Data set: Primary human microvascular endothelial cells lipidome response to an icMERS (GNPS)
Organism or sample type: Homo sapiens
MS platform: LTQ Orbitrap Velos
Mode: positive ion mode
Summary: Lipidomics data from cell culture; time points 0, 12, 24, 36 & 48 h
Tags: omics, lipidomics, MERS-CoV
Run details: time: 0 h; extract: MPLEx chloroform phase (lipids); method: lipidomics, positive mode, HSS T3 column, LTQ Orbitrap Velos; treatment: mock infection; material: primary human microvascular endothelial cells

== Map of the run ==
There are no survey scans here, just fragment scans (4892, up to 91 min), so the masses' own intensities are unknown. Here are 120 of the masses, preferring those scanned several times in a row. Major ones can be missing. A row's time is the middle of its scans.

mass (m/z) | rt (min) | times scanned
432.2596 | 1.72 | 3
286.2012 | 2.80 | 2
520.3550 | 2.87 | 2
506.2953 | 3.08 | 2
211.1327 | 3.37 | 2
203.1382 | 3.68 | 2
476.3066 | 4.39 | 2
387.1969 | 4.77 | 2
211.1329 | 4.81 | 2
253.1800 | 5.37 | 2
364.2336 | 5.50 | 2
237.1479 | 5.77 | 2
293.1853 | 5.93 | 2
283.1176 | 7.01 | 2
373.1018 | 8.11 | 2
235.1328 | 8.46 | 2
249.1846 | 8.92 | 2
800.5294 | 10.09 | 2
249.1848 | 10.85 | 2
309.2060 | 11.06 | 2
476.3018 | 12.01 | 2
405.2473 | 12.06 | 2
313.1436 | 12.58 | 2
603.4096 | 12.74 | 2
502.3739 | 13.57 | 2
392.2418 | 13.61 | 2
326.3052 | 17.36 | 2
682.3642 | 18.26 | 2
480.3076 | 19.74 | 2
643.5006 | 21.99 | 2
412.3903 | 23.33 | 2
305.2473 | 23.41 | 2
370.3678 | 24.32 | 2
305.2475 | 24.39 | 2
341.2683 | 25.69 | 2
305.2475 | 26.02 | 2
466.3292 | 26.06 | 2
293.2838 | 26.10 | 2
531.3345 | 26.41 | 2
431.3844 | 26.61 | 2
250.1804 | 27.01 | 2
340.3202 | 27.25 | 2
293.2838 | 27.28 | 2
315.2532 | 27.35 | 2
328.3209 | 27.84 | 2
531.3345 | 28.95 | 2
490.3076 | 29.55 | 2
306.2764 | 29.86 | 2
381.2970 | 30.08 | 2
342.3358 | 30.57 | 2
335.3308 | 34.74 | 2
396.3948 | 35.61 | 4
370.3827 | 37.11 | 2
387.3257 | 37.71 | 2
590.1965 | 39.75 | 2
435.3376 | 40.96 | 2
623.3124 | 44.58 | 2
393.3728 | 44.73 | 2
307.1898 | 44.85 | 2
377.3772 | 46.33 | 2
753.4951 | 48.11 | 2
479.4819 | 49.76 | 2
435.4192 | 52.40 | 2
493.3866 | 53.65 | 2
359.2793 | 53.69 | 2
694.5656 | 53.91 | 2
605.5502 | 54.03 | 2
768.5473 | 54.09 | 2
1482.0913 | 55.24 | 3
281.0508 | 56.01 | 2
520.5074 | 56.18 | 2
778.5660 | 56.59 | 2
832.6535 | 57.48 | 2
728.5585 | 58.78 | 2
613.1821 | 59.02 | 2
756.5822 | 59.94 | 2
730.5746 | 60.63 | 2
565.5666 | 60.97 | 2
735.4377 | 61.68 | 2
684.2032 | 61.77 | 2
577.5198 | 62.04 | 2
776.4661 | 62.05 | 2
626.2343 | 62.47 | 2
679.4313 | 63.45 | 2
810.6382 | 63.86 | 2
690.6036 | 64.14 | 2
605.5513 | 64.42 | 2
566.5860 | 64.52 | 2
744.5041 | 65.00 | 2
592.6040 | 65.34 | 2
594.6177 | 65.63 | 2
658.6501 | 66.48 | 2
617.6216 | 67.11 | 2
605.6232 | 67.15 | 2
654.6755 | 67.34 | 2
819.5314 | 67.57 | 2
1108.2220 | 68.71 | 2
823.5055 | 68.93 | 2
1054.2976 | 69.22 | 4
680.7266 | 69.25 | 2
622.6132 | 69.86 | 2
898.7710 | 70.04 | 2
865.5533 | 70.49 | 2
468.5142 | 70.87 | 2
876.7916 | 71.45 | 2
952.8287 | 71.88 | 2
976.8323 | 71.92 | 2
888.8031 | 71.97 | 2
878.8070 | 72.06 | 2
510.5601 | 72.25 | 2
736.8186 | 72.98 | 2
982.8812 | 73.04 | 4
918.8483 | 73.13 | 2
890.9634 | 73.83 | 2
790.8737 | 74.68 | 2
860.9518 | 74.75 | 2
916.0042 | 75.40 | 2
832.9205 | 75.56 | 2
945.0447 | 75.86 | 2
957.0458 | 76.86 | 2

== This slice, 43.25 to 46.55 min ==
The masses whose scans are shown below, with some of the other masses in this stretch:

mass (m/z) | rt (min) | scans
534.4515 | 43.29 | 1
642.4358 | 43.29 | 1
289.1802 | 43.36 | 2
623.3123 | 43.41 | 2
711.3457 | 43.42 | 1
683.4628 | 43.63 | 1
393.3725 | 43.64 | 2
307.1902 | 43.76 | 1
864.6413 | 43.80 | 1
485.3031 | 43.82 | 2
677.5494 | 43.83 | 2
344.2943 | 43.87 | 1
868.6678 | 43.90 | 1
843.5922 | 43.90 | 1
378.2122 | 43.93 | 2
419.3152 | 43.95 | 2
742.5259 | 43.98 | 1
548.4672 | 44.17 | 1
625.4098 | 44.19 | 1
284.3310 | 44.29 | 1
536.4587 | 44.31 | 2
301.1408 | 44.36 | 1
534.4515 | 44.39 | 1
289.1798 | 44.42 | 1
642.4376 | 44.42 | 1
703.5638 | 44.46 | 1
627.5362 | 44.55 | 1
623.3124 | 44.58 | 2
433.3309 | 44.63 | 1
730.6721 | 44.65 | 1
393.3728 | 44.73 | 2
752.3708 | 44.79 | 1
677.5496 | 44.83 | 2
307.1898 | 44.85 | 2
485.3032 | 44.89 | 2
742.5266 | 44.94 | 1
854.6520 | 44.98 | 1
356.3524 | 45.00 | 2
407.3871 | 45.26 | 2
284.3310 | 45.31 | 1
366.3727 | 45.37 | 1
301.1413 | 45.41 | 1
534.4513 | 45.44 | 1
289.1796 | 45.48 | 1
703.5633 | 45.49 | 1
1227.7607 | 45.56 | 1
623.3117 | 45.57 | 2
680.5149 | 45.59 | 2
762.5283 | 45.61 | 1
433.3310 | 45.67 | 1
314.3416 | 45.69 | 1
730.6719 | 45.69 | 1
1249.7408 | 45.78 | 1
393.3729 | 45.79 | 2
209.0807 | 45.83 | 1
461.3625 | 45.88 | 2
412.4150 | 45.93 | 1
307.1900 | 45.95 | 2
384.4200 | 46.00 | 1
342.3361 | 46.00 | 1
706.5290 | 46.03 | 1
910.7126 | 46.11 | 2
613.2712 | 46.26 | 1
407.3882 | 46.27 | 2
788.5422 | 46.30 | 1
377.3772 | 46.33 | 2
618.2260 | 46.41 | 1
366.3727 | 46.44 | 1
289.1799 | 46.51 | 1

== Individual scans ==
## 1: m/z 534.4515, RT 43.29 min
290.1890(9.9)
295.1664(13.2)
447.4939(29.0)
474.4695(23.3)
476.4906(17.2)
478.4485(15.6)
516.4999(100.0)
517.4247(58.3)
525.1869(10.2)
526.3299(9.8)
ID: Tentative composition C33H60NO4+. Much of the strong signal is not assigned to this ion.

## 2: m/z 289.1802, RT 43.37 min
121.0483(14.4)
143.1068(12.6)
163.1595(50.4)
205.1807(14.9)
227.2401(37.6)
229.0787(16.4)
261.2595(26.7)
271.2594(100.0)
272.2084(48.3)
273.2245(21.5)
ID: Tentative composition C18H25O3+. This ion alone may not settle the call. Much of the strong signal is not assigned to this ion.

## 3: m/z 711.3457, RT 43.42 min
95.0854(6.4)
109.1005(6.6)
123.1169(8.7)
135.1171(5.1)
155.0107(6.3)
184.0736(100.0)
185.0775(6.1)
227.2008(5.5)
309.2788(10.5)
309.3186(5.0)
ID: By mass alone: 135.1171 C10H15+, 123.1169 C9H15+, 95.0854 C7H11+.

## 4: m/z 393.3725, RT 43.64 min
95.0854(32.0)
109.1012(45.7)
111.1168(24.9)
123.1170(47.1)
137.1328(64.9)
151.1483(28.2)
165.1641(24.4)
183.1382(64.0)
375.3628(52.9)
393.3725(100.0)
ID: Tentative composition C26H49O2+. Estimated probability 0.82.
Peaks:
- 393.3725 C26H49O2+ precursor
- 375.3628 C26H47O+ (loss of H2O)
- 183.1382 C11H19O2+
- 165.1641 C12H21+
- 151.1483 C11H19+
- 137.1328 C10H17+
- 123.1170 C9H15+
- 111.1168 C8H15+
- 109.1012 C8H13+
- 95.0854 C7H11+

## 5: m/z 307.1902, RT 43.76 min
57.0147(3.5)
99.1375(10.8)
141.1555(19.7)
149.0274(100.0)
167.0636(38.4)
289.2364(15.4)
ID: Reads as siloxane background ion. This scan alone may not settle the call. Estimated probability 0.93.

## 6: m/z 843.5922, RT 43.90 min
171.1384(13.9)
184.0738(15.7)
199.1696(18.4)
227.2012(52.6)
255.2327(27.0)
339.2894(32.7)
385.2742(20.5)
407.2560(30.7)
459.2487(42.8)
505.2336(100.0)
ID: By mass alone: 171.1384 C10H19O2+.

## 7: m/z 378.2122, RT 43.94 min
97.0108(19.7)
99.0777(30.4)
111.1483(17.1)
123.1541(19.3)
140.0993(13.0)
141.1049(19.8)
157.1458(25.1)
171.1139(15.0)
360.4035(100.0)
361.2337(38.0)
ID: Tentative composition C17H32NO8+. This scan alone may not settle the call. Much of the strong signal is not assigned to this ion.

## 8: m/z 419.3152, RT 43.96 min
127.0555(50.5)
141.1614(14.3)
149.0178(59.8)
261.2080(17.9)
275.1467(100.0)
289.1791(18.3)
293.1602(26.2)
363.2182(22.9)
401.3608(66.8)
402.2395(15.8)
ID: Composition C26H43O4+; not identified further. This scan alone may not settle the call.

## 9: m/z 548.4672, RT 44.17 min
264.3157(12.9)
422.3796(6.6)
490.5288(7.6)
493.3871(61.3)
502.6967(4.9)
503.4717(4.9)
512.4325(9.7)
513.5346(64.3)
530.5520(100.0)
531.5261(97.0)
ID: Tentative composition C34H62NO4+. This scan alone may not settle the call. Much of the strong signal is not assigned to this ion.

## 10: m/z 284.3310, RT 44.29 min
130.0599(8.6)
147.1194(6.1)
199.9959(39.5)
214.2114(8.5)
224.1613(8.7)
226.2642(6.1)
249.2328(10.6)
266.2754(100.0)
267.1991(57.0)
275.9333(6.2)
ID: Tentative composition C19H42N+.

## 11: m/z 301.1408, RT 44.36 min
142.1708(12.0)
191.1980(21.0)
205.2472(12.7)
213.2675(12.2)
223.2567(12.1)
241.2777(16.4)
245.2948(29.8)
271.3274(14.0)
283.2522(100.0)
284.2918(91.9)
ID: Tentative composition C16H22NaO4+. This scan alone may not settle the call. Much of the strong signal is not assigned to this ion.

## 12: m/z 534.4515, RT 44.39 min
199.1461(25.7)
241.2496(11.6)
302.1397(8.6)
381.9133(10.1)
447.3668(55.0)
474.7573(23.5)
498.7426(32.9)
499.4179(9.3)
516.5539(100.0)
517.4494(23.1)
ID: Tentative composition C33H60NO4+. Much of the strong signal is not assigned to this ion.

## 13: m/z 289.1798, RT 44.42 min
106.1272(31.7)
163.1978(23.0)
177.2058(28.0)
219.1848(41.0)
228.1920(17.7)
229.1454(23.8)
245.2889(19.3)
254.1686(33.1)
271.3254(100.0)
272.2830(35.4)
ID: Tentative composition C18H25O3+. This ion alone may not settle the call. Much of the strong signal is not assigned to this ion.

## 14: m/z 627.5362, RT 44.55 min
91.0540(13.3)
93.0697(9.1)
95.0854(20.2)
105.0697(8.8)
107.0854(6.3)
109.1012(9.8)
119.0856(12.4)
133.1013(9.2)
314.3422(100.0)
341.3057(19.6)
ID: Tentative composition C41H71O4+. Much of the strong signal is not assigned to this ion.

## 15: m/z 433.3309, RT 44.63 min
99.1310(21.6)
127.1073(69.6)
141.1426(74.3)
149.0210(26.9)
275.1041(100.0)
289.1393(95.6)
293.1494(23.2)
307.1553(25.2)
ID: Tentative composition C27H45O4+. This scan alone may not settle the call. Much of the strong signal is not assigned to this ion.

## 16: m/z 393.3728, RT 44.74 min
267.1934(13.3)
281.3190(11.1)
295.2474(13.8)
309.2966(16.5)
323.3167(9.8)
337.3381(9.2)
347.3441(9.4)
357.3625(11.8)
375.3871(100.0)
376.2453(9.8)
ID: Composition C26H49O2+; not identified further. This scan alone may not settle the call. Much of the strong signal is not assigned to this ion.

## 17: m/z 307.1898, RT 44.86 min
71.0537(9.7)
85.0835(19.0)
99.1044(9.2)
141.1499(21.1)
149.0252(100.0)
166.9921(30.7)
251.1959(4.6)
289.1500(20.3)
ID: Composition C18H27O4+; not identified further. This scan alone may not settle the call. Much of the strong signal is not assigned to this ion.

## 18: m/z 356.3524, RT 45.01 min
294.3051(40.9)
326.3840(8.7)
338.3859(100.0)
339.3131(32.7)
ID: Composition C22H46NO2+; not identified further. Much of the strong signal is not assigned to this ion.

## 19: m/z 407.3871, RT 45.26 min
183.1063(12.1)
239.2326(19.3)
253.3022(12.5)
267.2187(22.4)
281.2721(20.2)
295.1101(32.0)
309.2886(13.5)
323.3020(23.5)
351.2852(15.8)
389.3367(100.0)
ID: Composition C27H51O2+; not identified further. This scan alone may not settle the call. Much of the strong signal is not assigned to this ion.

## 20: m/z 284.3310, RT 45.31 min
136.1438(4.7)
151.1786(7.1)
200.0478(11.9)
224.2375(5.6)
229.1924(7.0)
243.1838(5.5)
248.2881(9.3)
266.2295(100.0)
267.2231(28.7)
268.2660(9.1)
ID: Tentative composition C19H42N+. Much of the strong signal is not assigned to this ion.

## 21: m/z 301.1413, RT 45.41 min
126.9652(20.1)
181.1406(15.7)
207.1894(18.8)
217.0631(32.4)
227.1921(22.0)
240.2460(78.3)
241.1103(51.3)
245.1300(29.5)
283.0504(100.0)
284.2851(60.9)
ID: Tentative composition C16H22NaO4+. This scan alone may not settle the call. Much of the strong signal is not assigned to this ion.

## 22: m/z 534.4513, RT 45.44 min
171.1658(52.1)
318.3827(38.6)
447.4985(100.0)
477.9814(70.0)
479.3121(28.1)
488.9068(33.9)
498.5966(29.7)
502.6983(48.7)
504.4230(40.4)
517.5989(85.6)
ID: Tentative composition C33H60NO4+. This scan alone may not settle the call. Much of the strong signal is not assigned to this ion.

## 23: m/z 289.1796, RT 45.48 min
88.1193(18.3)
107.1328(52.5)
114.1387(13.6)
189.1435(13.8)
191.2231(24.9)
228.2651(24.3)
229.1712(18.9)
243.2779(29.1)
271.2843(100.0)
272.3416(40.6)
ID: Tentative composition C18H25O3+. This scan alone may not settle the call. Much of the strong signal is not assigned to this ion.

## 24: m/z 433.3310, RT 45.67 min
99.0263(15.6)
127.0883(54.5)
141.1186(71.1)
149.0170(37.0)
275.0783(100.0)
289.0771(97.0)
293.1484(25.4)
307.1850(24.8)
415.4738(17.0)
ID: Composition C27H45O4+; not identified further. This scan alone may not settle the call. Much of the strong signal is not assigned to this ion.

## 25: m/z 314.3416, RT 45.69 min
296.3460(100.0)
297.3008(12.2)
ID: Tentative composition C20H44NO+. This scan alone may not settle the call. Much of the strong signal is not assigned to this ion.

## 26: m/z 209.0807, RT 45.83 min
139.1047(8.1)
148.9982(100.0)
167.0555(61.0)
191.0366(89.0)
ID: Tentative composition C11H13O4+. This scan alone may not settle the call. Much of the strong signal is not assigned to this ion.

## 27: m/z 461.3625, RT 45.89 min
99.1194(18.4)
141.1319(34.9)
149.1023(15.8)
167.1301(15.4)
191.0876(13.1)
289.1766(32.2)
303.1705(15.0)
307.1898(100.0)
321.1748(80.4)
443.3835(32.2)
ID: Tentative composition C29H49O4+. Much of the strong signal is not assigned to this ion.

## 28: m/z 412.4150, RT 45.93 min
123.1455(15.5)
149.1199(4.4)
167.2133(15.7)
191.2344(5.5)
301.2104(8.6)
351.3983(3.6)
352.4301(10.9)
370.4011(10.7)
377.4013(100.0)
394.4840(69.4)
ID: Tentative composition C26H54NO2+. Much of the strong signal is not assigned to this ion.

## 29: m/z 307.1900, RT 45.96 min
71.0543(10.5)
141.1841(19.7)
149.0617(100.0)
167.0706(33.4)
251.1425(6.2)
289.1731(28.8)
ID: Composition C18H27O4+; not identified further. This scan alone may not settle the call. Much of the strong signal is not assigned to this ion.

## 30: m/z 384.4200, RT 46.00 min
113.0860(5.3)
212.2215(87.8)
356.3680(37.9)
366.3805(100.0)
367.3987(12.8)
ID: Tentative composition C25H54NO+. This scan alone may not settle the call.

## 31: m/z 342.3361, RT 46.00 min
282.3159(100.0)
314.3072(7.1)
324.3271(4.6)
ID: Likely formula C21H43NO2 ([M+H]+, ion C21H44NO2+). Estimated probability 0.85.
Possible structures for C21H43NO2 [M+H]+ (probability):
- 3-(octadecylamino)propanoic acid, CCCCCCCCCCCCCCCCCCNCCC(=O)O (0.28)
- none of these (0.72)
Peaks:
- 324.3271 C21H42NO+ (loss of H2O)
- 282.3159 C19H40N+ (loss of C2H4O2)

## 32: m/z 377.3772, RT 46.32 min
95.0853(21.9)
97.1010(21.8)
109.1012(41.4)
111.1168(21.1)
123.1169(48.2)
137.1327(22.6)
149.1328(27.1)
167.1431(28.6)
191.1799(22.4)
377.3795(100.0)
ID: Tentative composition C26H49O+. Estimated probability 0.81.
Peaks:
- 377.3795 C26H49O+ precursor
- 191.1799 C14H23+
- 167.1431 C11H19O+
- 149.1328 C11H17+
- 137.1327 C10H17+
- 123.1169 C9H15+
- 111.1168 C8H15+
- 109.1012 C8H13+
- 97.1010 C7H13+
- 95.0853 C7H11+

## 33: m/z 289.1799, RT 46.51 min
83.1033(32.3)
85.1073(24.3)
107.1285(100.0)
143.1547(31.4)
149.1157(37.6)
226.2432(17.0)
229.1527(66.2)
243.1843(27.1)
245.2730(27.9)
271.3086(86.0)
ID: Tentative composition C18H25O3+. This scan alone may not settle the call. Much of the strong signal is not assigned to this ion.

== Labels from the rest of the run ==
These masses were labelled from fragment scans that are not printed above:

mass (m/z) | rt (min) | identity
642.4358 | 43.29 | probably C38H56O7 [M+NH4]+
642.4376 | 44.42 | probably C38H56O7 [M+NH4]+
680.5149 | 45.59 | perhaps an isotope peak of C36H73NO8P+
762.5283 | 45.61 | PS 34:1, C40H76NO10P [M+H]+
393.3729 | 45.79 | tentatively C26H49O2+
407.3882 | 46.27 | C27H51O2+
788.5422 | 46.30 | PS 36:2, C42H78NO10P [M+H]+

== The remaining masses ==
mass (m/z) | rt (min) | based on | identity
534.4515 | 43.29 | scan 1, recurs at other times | tentatively C33H60NO4+ (the spectrum may be mixed) (perhaps background, or a peak's tail)
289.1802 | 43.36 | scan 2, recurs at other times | tentatively C18H25O3+ (the spectrum may be mixed) (perhaps background, or a peak's tail)
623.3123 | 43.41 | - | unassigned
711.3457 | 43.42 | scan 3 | unassigned
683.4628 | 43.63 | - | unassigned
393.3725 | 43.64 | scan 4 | tentatively C26H49O2+
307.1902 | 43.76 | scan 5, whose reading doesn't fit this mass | unassigned
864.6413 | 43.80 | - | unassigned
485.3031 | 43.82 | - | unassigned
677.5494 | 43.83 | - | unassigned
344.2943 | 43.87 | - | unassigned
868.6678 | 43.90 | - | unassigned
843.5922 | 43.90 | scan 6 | unassigned
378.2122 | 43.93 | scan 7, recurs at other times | tentatively C17H32NO8+ (the spectrum may be mixed) (perhaps background, or a peak's tail)
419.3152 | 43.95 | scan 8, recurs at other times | probably C26H43O4+ (perhaps background, or a peak's tail)
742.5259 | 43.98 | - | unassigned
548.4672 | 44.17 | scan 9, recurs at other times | tentatively C34H62NO4+ (the spectrum may be mixed) (perhaps background, or a peak's tail)
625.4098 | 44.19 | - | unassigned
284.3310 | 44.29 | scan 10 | tentatively C19H42N+
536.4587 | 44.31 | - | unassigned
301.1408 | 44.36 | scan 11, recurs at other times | tentatively C16H22NaO4+ (the spectrum may be mixed) (perhaps background, or a peak's tail)
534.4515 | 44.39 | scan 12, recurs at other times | tentatively C33H60NO4+ (the spectrum may be mixed) (perhaps background, or a peak's tail)
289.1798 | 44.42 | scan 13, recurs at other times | tentatively C18H25O3+ (the spectrum may be mixed) (perhaps background, or a peak's tail)
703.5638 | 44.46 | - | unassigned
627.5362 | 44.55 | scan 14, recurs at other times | tentatively C41H71O4+ (the spectrum may be mixed) (perhaps background, or a peak's tail)
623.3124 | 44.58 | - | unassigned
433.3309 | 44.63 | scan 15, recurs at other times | tentatively C27H45O4+ (the spectrum may be mixed) (perhaps background, or a peak's tail)
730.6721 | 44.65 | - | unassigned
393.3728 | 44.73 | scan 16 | probably C26H49O2+ (the spectrum may be mixed)
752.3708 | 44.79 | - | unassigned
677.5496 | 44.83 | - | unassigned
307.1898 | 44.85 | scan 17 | probably C18H27O4+ (the spectrum may be mixed)
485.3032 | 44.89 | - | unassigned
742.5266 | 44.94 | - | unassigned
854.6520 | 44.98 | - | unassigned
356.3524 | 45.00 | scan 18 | probably C22H46NO2+ (the spectrum may be mixed)
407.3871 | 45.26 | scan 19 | probably C27H51O2+ (the spectrum may be mixed)
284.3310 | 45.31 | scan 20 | tentatively C19H42N+ (the spectrum may be mixed)
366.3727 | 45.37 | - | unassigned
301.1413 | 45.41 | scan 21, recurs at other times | tentatively C16H22NaO4+ (the spectrum may be mixed) (perhaps background, or a peak's tail)
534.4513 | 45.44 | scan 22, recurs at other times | tentatively C33H60NO4+ (the spectrum may be mixed) (perhaps background, or a peak's tail)
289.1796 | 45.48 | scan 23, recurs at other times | tentatively C18H25O3+ (the spectrum may be mixed) (perhaps background, or a peak's tail)
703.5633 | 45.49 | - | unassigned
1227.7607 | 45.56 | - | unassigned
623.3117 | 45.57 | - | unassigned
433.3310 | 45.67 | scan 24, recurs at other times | probably C27H45O4+ (the spectrum may be mixed) (perhaps background, or a peak's tail)
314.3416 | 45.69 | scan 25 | tentatively C20H44NO+ (the spectrum may be mixed)
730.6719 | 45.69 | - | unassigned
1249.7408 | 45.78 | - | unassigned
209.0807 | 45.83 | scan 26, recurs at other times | tentatively C11H13O4+ (the spectrum may be mixed) (perhaps background, or a peak's tail)
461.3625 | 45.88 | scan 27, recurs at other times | tentatively C29H49O4+ (the spectrum may be mixed) (perhaps background, or a peak's tail)
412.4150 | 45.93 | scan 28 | tentatively C26H54NO2+ (the spectrum may be mixed)
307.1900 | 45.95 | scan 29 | probably C18H27O4+ (the spectrum may be mixed)
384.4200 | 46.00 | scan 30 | tentatively C25H54NO+
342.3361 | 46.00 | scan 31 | probably C21H43NO2 [M+H]+
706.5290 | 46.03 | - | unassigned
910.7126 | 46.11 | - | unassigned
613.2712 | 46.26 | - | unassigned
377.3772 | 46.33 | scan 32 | tentatively C26H49O+
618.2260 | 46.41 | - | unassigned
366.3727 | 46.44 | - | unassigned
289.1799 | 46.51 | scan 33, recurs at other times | tentatively C18H25O3+ (the spectrum may be mixed) (perhaps background, or a peak's tail)